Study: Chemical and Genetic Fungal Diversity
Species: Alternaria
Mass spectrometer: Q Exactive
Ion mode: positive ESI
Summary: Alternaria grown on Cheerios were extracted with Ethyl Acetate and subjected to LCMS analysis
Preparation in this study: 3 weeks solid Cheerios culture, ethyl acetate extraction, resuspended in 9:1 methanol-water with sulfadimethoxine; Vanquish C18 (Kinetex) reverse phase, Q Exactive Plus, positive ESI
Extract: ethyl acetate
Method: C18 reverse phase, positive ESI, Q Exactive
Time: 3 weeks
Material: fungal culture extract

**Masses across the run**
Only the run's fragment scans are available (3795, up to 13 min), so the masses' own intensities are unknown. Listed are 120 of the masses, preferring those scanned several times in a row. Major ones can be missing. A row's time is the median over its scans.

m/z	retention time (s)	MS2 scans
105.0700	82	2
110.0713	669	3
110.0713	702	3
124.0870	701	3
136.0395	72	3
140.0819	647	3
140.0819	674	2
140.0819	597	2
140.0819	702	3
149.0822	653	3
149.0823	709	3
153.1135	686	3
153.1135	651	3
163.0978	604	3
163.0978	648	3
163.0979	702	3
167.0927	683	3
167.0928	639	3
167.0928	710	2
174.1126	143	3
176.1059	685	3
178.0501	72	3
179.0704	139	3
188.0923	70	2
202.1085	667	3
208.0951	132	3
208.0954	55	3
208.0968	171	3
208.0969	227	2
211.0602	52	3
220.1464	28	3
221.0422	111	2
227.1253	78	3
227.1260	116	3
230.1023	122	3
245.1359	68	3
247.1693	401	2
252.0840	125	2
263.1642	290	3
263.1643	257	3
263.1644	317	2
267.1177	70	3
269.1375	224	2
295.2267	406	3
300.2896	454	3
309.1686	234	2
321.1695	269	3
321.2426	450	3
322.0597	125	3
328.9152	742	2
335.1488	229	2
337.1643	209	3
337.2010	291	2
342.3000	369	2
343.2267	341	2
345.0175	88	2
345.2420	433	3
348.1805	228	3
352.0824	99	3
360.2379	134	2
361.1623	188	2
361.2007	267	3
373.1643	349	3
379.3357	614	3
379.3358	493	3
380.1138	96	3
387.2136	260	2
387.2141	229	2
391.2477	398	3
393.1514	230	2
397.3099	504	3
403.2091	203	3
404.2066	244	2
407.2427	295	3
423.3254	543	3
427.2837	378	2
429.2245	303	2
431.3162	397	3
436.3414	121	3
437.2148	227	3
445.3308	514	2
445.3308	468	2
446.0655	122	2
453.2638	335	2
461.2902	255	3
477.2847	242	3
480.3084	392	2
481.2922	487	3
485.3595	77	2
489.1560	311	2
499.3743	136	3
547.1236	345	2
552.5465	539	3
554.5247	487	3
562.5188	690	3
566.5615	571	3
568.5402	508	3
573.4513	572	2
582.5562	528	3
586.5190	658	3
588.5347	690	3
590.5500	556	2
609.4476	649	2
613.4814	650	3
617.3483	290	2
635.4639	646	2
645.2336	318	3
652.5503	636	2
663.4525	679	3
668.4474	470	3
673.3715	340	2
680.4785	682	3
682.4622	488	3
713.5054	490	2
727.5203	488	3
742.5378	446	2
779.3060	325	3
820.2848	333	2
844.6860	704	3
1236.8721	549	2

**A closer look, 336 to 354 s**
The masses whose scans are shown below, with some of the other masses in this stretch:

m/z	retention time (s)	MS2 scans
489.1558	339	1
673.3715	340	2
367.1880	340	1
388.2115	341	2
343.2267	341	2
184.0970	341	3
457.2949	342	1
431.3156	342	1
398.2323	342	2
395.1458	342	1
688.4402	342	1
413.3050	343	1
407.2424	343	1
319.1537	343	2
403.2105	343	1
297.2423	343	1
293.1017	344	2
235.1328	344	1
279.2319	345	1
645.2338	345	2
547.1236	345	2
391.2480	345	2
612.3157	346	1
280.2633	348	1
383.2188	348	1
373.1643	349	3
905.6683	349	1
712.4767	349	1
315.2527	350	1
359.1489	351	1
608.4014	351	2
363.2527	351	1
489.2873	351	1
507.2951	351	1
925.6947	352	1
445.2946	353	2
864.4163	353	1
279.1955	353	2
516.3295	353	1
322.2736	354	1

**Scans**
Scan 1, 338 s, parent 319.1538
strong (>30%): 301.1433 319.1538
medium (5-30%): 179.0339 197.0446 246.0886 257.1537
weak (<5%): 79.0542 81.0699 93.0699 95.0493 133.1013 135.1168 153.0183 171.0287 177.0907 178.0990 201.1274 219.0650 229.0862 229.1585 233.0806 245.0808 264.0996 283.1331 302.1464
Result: The ion is C18H23O5+.
Assigned peaks: 79.0542 C6H7+ | 153.0183 C7H5O4+ | 179.0339 C9H7O4+ | 197.0446 C9H9O5+ | 229.1585 C16H21O+ (C2H2O4 lost) | 245.0808 C14H13O4+ (C4H10O lost) | 246.0886 C14H14O4+• | 257.1537 C17H21O2+ (CH2O3 lost) | 301.1433 C18H21O4+ (H2O lost) | 319.1538 C18H23O5+ (precursor)

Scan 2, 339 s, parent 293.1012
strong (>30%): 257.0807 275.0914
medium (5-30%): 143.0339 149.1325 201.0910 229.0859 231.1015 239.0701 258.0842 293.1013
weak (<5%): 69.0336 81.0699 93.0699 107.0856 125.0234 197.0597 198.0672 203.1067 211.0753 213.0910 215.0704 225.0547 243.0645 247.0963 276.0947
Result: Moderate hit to Altenuene, COc1cc(O)c2c(c1)C1=CC(O)C(O)CC1(C)OC2=O; C15H16O6 as [M+H]+. The formula is firmer than the structure.
Assigned peaks: 69.0336 C4H5O+ | 197.0597 C13H9O2+ | 201.0910 C13H13O2+ (C2H4O4 lost) | 203.1067 C13H15O2+ (C2H2O4 lost) | 211.0753 C14H11O2+ | 213.0910 C14H13O2+ (CH4O4 lost) | 215.0704 C13H11O3+ (C2H6O3 lost) | 225.0547 C14H9O3+ | 229.0859 C14H13O3+ (CH2O2 + H2O lost) | 231.1015 C14H15O3+ (CH2O3 lost) | 239.0701 C15H11O3+ (3 H2O lost) | 257.0807 C15H13O4+ (2 H2O lost) | 275.0914 C15H15O5+ (H2O lost) | 293.1013 C15H17O6+ (precursor)

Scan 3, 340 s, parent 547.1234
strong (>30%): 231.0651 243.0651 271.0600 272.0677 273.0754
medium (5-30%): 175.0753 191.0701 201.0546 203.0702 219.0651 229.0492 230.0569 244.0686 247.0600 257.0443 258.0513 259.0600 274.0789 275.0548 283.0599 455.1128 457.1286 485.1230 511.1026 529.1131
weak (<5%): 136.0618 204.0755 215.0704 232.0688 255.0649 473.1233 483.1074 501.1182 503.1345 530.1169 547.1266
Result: Likely formula C29H22O11 ([M+H]+, ion C29H23O11+).
Assigned peaks: 175.0753 C11H11O2+ | 191.0701 C11H11O3+ | 201.0546 C12H9O3+ | 203.0702 C12H11O3+ | 219.0651 C12H11O4+ | 229.0492 C13H9O4+ | 231.0651 C13H11O4+ | 243.0651 C14H11O4+ | 247.0600 C13H11O5+ | 255.0649 C15H11O4+ | 257.0443 C14H9O5+ | 259.0600 C14H11O5+ | 271.0600 C15H11O5+ | 272.0677 C15H12O5+• | 273.0754 C15H13O5+ | 275.0548 C14H11O6+ | 283.0599 C16H11O5+ | 455.1128 C27H19O7+ (C2H4O4 lost) | 457.1286 C27H21O7+ (C2H2O4 lost) | 473.1233 C27H21O8+ (C2H2O3 lost) | 485.1230 C28H21O8+ (CH2O3 lost) | 501.1182 C28H21O9+ (CH2O2 lost) | 511.1026 C29H19O9+ (2 H2O lost) | 529.1131 C29H21O10+ (H2O lost) | 547.1266 C29H23O11+ (precursor)

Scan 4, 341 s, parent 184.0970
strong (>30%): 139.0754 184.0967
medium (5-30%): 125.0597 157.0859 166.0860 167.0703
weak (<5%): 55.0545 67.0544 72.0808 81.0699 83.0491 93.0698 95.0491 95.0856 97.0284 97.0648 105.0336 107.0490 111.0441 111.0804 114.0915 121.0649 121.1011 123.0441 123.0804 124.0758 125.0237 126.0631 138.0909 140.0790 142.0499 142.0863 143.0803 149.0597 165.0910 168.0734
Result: Likely formula C9H13NO3 ([M+H]+, ion C9H14NO3+).
Possible structures for C9H13NO3 [M+H]+ (probability): 3-Aipta, CC(=O)C1=C(O)C(C(C)C)NC1=O 15% | not listed 85%
Assigned peaks: 55.0545 C4H7+ | 72.0808 C4H10N+ | 81.0699 C6H9+ | 83.0491 C5H7O+ | 93.0698 C7H9+ (C2H5NO3 lost) | 97.0648 C6H9O+ (C3H5NO2 lost) | 111.0441 C6H7O2+ (C3H7NO lost) | 111.0804 C7H11O+ (C2H3NO2 lost) | 121.0649 C8H9O+ (CH5NO2 lost) | 123.0441 C7H7O2+ (C2H7NO lost) | 124.0758 C7H10NO+ (C2H4O2 lost) | 125.0597 C7H9O2+ (C2H5NO lost) | 139.0754 C8H11O2+ (CH3NO lost) | 142.0499 C6H8NO3+ (C3H6 lost) | 142.0863 C7H12NO2+ (C2H2O lost) | 157.0859 C8H13O3+ (HCN lost) | 166.0860 C9H12NO2+ (H2O lost) | 167.0703 C9H11O3+ (NH3 lost) | 184.0967 C9H14NO3+ (precursor)

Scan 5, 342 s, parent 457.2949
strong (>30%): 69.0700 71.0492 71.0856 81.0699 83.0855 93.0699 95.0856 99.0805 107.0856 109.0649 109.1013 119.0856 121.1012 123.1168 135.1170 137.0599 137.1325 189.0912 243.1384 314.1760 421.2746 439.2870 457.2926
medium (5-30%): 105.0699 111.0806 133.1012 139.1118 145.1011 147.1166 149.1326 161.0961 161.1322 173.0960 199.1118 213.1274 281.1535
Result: The ion is C28H41O5+.
Assigned peaks: 69.0700 C5H9+ | 71.0492 C4H7O+ | 71.0856 C5H11+ | 81.0699 C6H9+ | 83.0855 C6H11+ | 93.0699 C7H9+ | 95.0856 C7H11+ | 99.0805 C6H11O+ | 105.0699 C8H9+ | 107.0856 C8H11+ | 109.0649 C7H9O+ | 109.1013 C8H13+ | 111.0806 C7H11O+ | 119.0856 C9H11+ | 123.1168 C9H15+ | 133.1012 C10H13+ | 135.1170 C10H15+ | 137.0599 C8H9O2+ | 137.1325 C10H17+ | 139.1118 C9H15O+ | 145.1011 C11H13+ | 147.1166 C11H15+ | 149.1326 C11H17+ | 161.0961 C11H13O+ | 161.1322 C12H17+ | 173.0960 C12H13O+ | 189.0912 C12H13O2+ | 199.1118 C14H15O+ | 213.1274 C15H17O+ | 243.1384 C16H19O2+ | 281.1535 C19H21O2+ | 421.2746 C28H37O3+ (2 H2O lost) | 457.2926 C28H41O5+ (precursor)

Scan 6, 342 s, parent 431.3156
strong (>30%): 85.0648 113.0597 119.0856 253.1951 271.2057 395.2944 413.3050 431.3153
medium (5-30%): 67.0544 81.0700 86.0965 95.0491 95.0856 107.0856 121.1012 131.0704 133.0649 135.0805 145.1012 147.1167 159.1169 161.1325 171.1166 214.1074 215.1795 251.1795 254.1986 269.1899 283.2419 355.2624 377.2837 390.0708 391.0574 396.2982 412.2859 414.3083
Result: Tentative composition C27H43O4+.
Assigned peaks: 67.0544 C5H7+ | 81.0700 C6H9+ | 85.0648 C5H9O+ | 95.0491 C6H7O+ | 95.0856 C7H11+ | 107.0856 C8H11+ | 113.0597 C6H9O2+ | 119.0856 C9H11+ | 131.0704 C6H11O3+ | 133.0649 C9H9O+ | 135.0805 C9H11O+ | 145.1012 C11H13+ | 147.1167 C11H15+ | 159.1169 C12H15+ | 161.1325 C12H17+ | 171.1166 C13H15+ | 215.1795 C16H23+ | 253.1951 C19H25+ | 269.1899 C19H25O+ | 271.2057 C19H27O+ | 283.2419 C21H31+ | 355.2624 C24H35O2+ (C3H8O2 lost) | 377.2837 C27H37O+ (3 H2O lost) | 395.2944 C27H39O2+ (2 H2O lost) | 413.3050 C27H41O3+ (H2O lost) | 431.3153 C27H43O4+ (precursor)

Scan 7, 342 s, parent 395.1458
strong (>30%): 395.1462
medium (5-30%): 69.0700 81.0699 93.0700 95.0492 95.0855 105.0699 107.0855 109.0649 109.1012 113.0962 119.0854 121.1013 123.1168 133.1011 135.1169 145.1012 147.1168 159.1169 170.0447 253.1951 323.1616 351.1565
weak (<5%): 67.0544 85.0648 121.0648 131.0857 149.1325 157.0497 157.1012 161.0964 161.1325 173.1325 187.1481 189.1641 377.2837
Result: Mass differences fit CO2 to 351.1565. Small ions: 173.1325 C13H17+, 161.1325 C12H17+, 159.1169 C12H15+, 157.1012 C12H13+, 157.0497 C7H9O4+, 149.1325 C11H17+, 147.1168 C11H15+, 145.1012 C11H13+, 135.1169 C10H15+, 133.1011 C10H13+, 131.0857 C10H11+, 123.1168 C9H15+, 121.0648 C8H9O+, 119.0854 C9H11+, 113.0962 C7H13O+, 109.1012 C8H13+, 109.0649 C7H9O+, 107.0855 C8H11+, 105.0699 C8H9+, 95.0855 C7H11+, 95.0492 C6H7O+, 93.0700 C7H9+, 85.0648 C5H9O+, 81.0699 C6H9+, 69.0700 C5H9+, 67.0544 C5H7+.

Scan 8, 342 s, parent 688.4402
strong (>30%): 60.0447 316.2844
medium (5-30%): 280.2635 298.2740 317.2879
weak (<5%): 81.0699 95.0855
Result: Tentative composition C37H63NNaO9+. This ion alone may not settle the call.
Assigned peaks: 60.0447 C2H6NO+ | 280.2635 C18H34NO+ | 298.2740 C18H36NO2+ | 316.2844 C18H38NO3+

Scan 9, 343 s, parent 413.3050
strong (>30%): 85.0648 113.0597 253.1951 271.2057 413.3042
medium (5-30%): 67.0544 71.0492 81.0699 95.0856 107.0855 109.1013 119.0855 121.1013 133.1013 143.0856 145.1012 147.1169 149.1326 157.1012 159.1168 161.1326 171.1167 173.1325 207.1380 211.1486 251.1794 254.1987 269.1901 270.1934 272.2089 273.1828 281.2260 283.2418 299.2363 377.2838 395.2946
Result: The ion is C27H41O3+.
Assigned peaks: 67.0544 C5H7+ | 71.0492 C4H7O+ | 81.0699 C6H9+ | 85.0648 C5H9O+ | 95.0856 C7H11+ | 107.0855 C8H11+ | 109.1013 C8H13+ | 113.0597 C6H9O2+ | 119.0855 C9H11+ | 133.1013 C10H13+ | 143.0856 C11H11+ | 145.1012 C11H13+ | 147.1169 C11H15+ | 149.1326 C11H17+ | 157.1012 C12H13+ | 159.1168 C12H15+ | 161.1326 C12H17+ | 171.1167 C13H15+ | 173.1325 C13H17+ | 207.1380 C13H19O2+ | 211.1486 C16H19+ | 251.1794 C19H23+ | 253.1951 C19H25+ | 269.1901 C19H25O+ | 271.2057 C19H27O+ | 281.2260 C21H29+ | 283.2418 C21H31+ | 299.2363 C21H31O+ | 377.2838 C27H37O+ (2 H2O lost) | 395.2946 C27H39O2+ (H2O lost) | 413.3042 C27H41O3+ (precursor)

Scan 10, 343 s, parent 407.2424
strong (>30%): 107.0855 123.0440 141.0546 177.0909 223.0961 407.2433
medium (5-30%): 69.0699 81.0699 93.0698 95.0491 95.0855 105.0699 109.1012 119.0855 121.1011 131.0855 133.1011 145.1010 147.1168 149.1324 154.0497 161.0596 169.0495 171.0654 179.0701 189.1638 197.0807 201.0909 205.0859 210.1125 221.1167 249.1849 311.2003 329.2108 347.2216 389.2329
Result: Likely formula C23H34O6 ([M+H]+, ion C23H35O6+).
Assigned peaks: 69.0699 C5H9+ | 81.0699 C6H9+ | 93.0698 C7H9+ | 95.0491 C6H7O+ | 95.0855 C7H11+ | 105.0699 C8H9+ | 107.0855 C8H11+ | 109.1012 C8H13+ | 119.0855 C9H11+ | 123.0440 C7H7O2+ | 131.0855 C10H11+ | 133.1011 C10H13+ | 141.0546 C7H9O3+ | 145.1010 C11H13+ | 147.1168 C11H15+ | 149.1324 C11H17+ | 161.0596 C10H9O2+ | 169.0495 C8H9O4+ | 171.0654 C8H11O4+ | 177.0909 C11H13O2+ | 179.0701 C10H11O3+ | 189.1638 C14H21+ | 197.0807 C10H13O4+ | 201.0909 C13H13O2+ | 205.0859 C12H13O3+ | 221.1167 C13H17O3+ | 223.0961 C12H15O4+ | 249.1849 C16H25O2+ | 311.2003 C21H27O2+ | 329.2108 C21H29O3+ (C2H6O3 lost) | 347.2216 C21H31O4+ (C2H4O2 lost) | 389.2329 C23H33O5+ (H2O lost) | 407.2433 C23H35O6+ (precursor)

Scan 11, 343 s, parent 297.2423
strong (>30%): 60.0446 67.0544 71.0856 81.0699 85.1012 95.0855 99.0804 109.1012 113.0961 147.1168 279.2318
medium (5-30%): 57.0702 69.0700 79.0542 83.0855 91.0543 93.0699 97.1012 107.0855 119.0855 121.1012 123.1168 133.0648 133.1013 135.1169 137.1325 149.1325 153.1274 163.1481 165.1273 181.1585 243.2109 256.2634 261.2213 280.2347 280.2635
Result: The ion is C18H33O3+.
Assigned peaks: 57.0702 C4H9+ | 67.0544 C5H7+ | 69.0700 C5H9+ | 71.0856 C5H11+ | 79.0542 C6H7+ | 81.0699 C6H9+ | 83.0855 C6H11+ | 85.1012 C6H13+ | 91.0543 C7H7+ | 93.0699 C7H9+ | 95.0855 C7H11+ | 97.1012 C7H13+ | 99.0804 C6H11O+ | 107.0855 C8H11+ | 109.1012 C8H13+ | 113.0961 C7H13O+ | 119.0855 C9H11+ | 123.1168 C9H15+ | 133.0648 C9H9O+ | 133.1013 C10H13+ | 135.1169 C10H15+ | 137.1325 C10H17+ | 147.1168 C11H15+ | 149.1325 C11H17+ | 153.1274 C10H17O+ | 163.1481 C12H19+ | 165.1273 C11H17O+ | 181.1585 C12H21O+ | 243.2109 C18H27+ (3 H2O lost) | 261.2213 C18H29O+ (2 H2O lost) | 279.2318 C18H31O2+ (H2O lost)

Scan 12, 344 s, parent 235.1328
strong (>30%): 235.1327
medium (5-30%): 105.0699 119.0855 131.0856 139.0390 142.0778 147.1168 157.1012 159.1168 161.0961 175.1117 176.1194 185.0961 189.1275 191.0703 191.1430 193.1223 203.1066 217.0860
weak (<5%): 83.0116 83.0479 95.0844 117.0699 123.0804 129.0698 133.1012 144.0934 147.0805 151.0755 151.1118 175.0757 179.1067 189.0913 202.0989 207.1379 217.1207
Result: The ion is C14H19O3+. Likely class: Pyrans.
Assigned peaks: 105.0699 C8H9+ | 117.0699 C9H9+ | 119.0855 C9H11+ | 123.0804 C8H11O+ | 129.0698 C10H9+ | 131.0856 C10H11+ | 133.1012 C10H13+ | 139.0390 C7H7O3+ (C7H12 lost) | 142.0778 C11H10+• | 144.0934 C11H12+• | 147.0805 C10H11O+ (C4H8O2 lost) | 147.1168 C11H15+ (C3H4O3 lost) | 151.0755 C9H11O2+ (C5H8O lost) | 151.1118 C10H15O+ (C4H4O2 lost) | 157.1012 C12H13+ (C2H6O3 lost) | 159.1168 C12H15+ (C2H4O3 lost) | 161.0961 C11H13O+ (C3H6O2 lost) | 175.0757 C11H11O2+ (C3H8O lost) | 175.1117 C12H15O+ (C2H4O2 lost) | 176.1194 C12H16O+• | 179.1067 C11H15O2+ (C3H4O lost) | 185.0961 C13H13O+ | 189.0913 C12H13O2+ (C2H6O lost) | 189.1275 C13H17O+ (CH2O2 lost) | 191.0703 C11H11O3+ (C3H8 lost) | 191.1430 C13H19O+ (CO2 lost) | 193.1223 C12H17O2+ (C2H2O lost) | 202.0989 C13H14O2+• | 203.1066 C13H15O2+ (CH4O lost) | 207.1379 C13H19O2+ (CO lost) | 235.1327 C14H19O3+ (precursor)

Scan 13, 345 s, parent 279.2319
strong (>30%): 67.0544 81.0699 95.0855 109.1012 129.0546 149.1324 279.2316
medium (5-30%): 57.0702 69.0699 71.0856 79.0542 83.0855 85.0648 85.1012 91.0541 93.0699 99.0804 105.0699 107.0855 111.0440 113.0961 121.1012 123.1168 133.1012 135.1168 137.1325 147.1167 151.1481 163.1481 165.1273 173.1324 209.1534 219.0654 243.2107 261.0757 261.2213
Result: The ion is C18H31O2+. Likely class: Fatty Acyls.
Assigned peaks: 57.0702 C4H9+ | 67.0544 C5H7+ | 69.0699 C5H9+ | 71.0856 C5H11+ | 79.0542 C6H7+ | 81.0699 C6H9+ | 83.0855 C6H11+ | 85.0648 C5H9O+ | 85.1012 C6H13+ | 91.0541 C7H7+ | 93.0699 C7H9+ | 95.0855 C7H11+ | 99.0804 C6H11O+ | 105.0699 C8H9+ | 107.0855 C8H11+ | 109.1012 C8H13+ | 111.0440 C6H7O2+ | 113.0961 C7H13O+ | 123.1168 C9H15+ | 133.1012 C10H13+ | 135.1168 C10H15+ | 137.1325 C10H17+ | 147.1167 C11H15+ | 149.1324 C11H17+ | 151.1481 C11H19+ | 163.1481 C12H19+ | 165.1273 C11H17O+ | 209.1534 C13H21O2+ (C5H10 lost) | 243.2107 C18H27+ (2 H2O lost) | 261.2213 C18H29O+ (H2O lost) | 279.2316 C18H31O2+ (precursor)

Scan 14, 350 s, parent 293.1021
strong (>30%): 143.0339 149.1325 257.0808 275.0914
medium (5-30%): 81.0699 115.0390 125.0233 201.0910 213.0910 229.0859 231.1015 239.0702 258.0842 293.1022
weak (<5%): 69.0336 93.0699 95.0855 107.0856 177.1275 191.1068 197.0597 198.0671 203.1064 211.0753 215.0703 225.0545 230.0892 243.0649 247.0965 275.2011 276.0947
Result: C15H16O6, [M+H]+: Altenuene or an isomer (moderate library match). COc1cc(O)c2c(c1)C1=CC(O)C(O)CC1(C)OC2=O.
Assigned peaks: 69.0336 C4H5O+ | 191.1068 C12H15O2+ | 197.0597 C13H9O2+ | 201.0910 C13H13O2+ (C2H4O4 lost) | 203.1064 C13H15O2+ (C2H2O4 lost) | 211.0753 C14H11O2+ | 213.0910 C14H13O2+ (CH4O4 lost) | 215.0703 C13H11O3+ (C2H6O3 lost) | 225.0545 C14H9O3+ | 229.0859 C14H13O3+ (CH2O2 + H2O lost) | 231.1015 C14H15O3+ (CH2O3 lost) | 239.0702 C15H11O3+ (3 H2O lost) | 257.0808 C15H13O4+ (2 H2O lost) | 275.0914 C15H15O5+ (H2O lost) | 293.1022 C15H17O6+ (precursor)

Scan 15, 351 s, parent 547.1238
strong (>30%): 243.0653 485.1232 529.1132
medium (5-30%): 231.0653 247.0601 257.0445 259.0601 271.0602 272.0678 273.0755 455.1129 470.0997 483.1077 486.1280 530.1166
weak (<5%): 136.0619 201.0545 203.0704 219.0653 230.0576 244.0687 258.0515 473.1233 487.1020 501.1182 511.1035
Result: Tentative composition C29H23O11+.
Assigned peaks: 203.0704 C12H11O3+ | 231.0653 C13H11O4+ | 243.0653 C14H11O4+ | 247.0601 C13H11O5+ | 257.0445 C14H9O5+ | 259.0601 C14H11O5+ | 271.0602 C15H11O5+ | 272.0678 C15H12O5+• | 273.0755 C15H13O5+ | 455.1129 C27H19O7+ (C2H4O4 lost) | 483.1077 C28H19O8+ (CH2O2 + H2O lost) | 485.1232 C28H21O8+ (CH2O3 lost) | 501.1182 C28H21O9+ (CH2O2 lost) | 529.1132 C29H21O10+ (H2O lost)

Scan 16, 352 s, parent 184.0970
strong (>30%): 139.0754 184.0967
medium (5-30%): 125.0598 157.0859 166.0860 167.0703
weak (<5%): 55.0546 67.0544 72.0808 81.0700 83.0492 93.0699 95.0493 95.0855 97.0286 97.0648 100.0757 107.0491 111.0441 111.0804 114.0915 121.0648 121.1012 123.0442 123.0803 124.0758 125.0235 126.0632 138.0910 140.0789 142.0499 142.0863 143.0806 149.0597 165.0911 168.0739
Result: Likely formula C9H13NO3 ([M+H]+, ion C9H14NO3+).
Possible structures for C9H13NO3 [M+H]+ (probability): 3-Aipta, CC(=O)C1=C(O)C(C(C)C)NC1=O 15% | not listed 85%
Assigned peaks: 72.0808 C4H10N+ | 81.0700 C6H9+ | 83.0492 C5H7O+ | 93.0699 C7H9+ (C2H5NO3 lost) | 97.0648 C6H9O+ (C3H5NO2 lost) | 111.0441 C6H7O2+ (C3H7NO lost) | 111.0804 C7H11O+ (C2H3NO2 lost) | 121.0648 C8H9O+ (CH5NO2 lost) | 123.0442 C7H7O2+ (C2H7NO lost) | 124.0758 C7H10NO+ (C2H4O2 lost) | 125.0598 C7H9O2+ (C2H5NO lost) | 139.0754 C8H11O2+ (CH3NO lost) | 142.0499 C6H8NO3+ (C3H6 lost) | 142.0863 C7H12NO2+ (C2H2O lost) | 157.0859 C8H13O3+ (HCN lost) | 166.0860 C9H12NO2+ (H2O lost) | 167.0703 C9H11O3+ (NH3 lost) | 184.0967 C9H14NO3+ (precursor)

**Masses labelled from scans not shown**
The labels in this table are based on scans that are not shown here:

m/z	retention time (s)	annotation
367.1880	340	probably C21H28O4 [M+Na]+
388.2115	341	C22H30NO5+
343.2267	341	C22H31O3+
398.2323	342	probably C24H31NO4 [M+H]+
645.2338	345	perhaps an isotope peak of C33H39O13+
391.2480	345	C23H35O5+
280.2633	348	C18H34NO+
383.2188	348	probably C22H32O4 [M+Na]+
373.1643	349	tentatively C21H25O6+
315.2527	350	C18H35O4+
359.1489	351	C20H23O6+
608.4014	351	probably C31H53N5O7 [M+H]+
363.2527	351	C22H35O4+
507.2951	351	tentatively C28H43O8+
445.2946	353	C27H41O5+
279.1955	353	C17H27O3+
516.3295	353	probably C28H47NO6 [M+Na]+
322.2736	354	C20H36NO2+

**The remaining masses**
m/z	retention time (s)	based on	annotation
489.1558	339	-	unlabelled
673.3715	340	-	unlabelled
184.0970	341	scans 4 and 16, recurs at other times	probably C9H13NO3 [M+H]+ (perhaps background, or a peak's tail)
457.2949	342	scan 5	C28H41O5+
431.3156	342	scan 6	tentatively C27H43O4+
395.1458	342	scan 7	unlabelled
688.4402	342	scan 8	tentatively C37H63NNaO9+
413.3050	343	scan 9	C27H41O3+
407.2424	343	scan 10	probably C23H34O6 [M+H]+
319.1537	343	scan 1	C18H23O5+
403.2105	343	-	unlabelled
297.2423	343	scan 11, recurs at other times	C18H33O3+ (perhaps background, or a peak's tail)
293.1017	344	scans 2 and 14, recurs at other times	tentatively Altenuene or an isomer, C15H16O6 [M+H]+ (perhaps background, or a peak's tail)
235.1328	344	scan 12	C14H19O3+
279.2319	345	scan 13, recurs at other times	C18H31O2+ (perhaps background, or a peak's tail)
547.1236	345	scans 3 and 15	probably C29H22O11 [M+H]+
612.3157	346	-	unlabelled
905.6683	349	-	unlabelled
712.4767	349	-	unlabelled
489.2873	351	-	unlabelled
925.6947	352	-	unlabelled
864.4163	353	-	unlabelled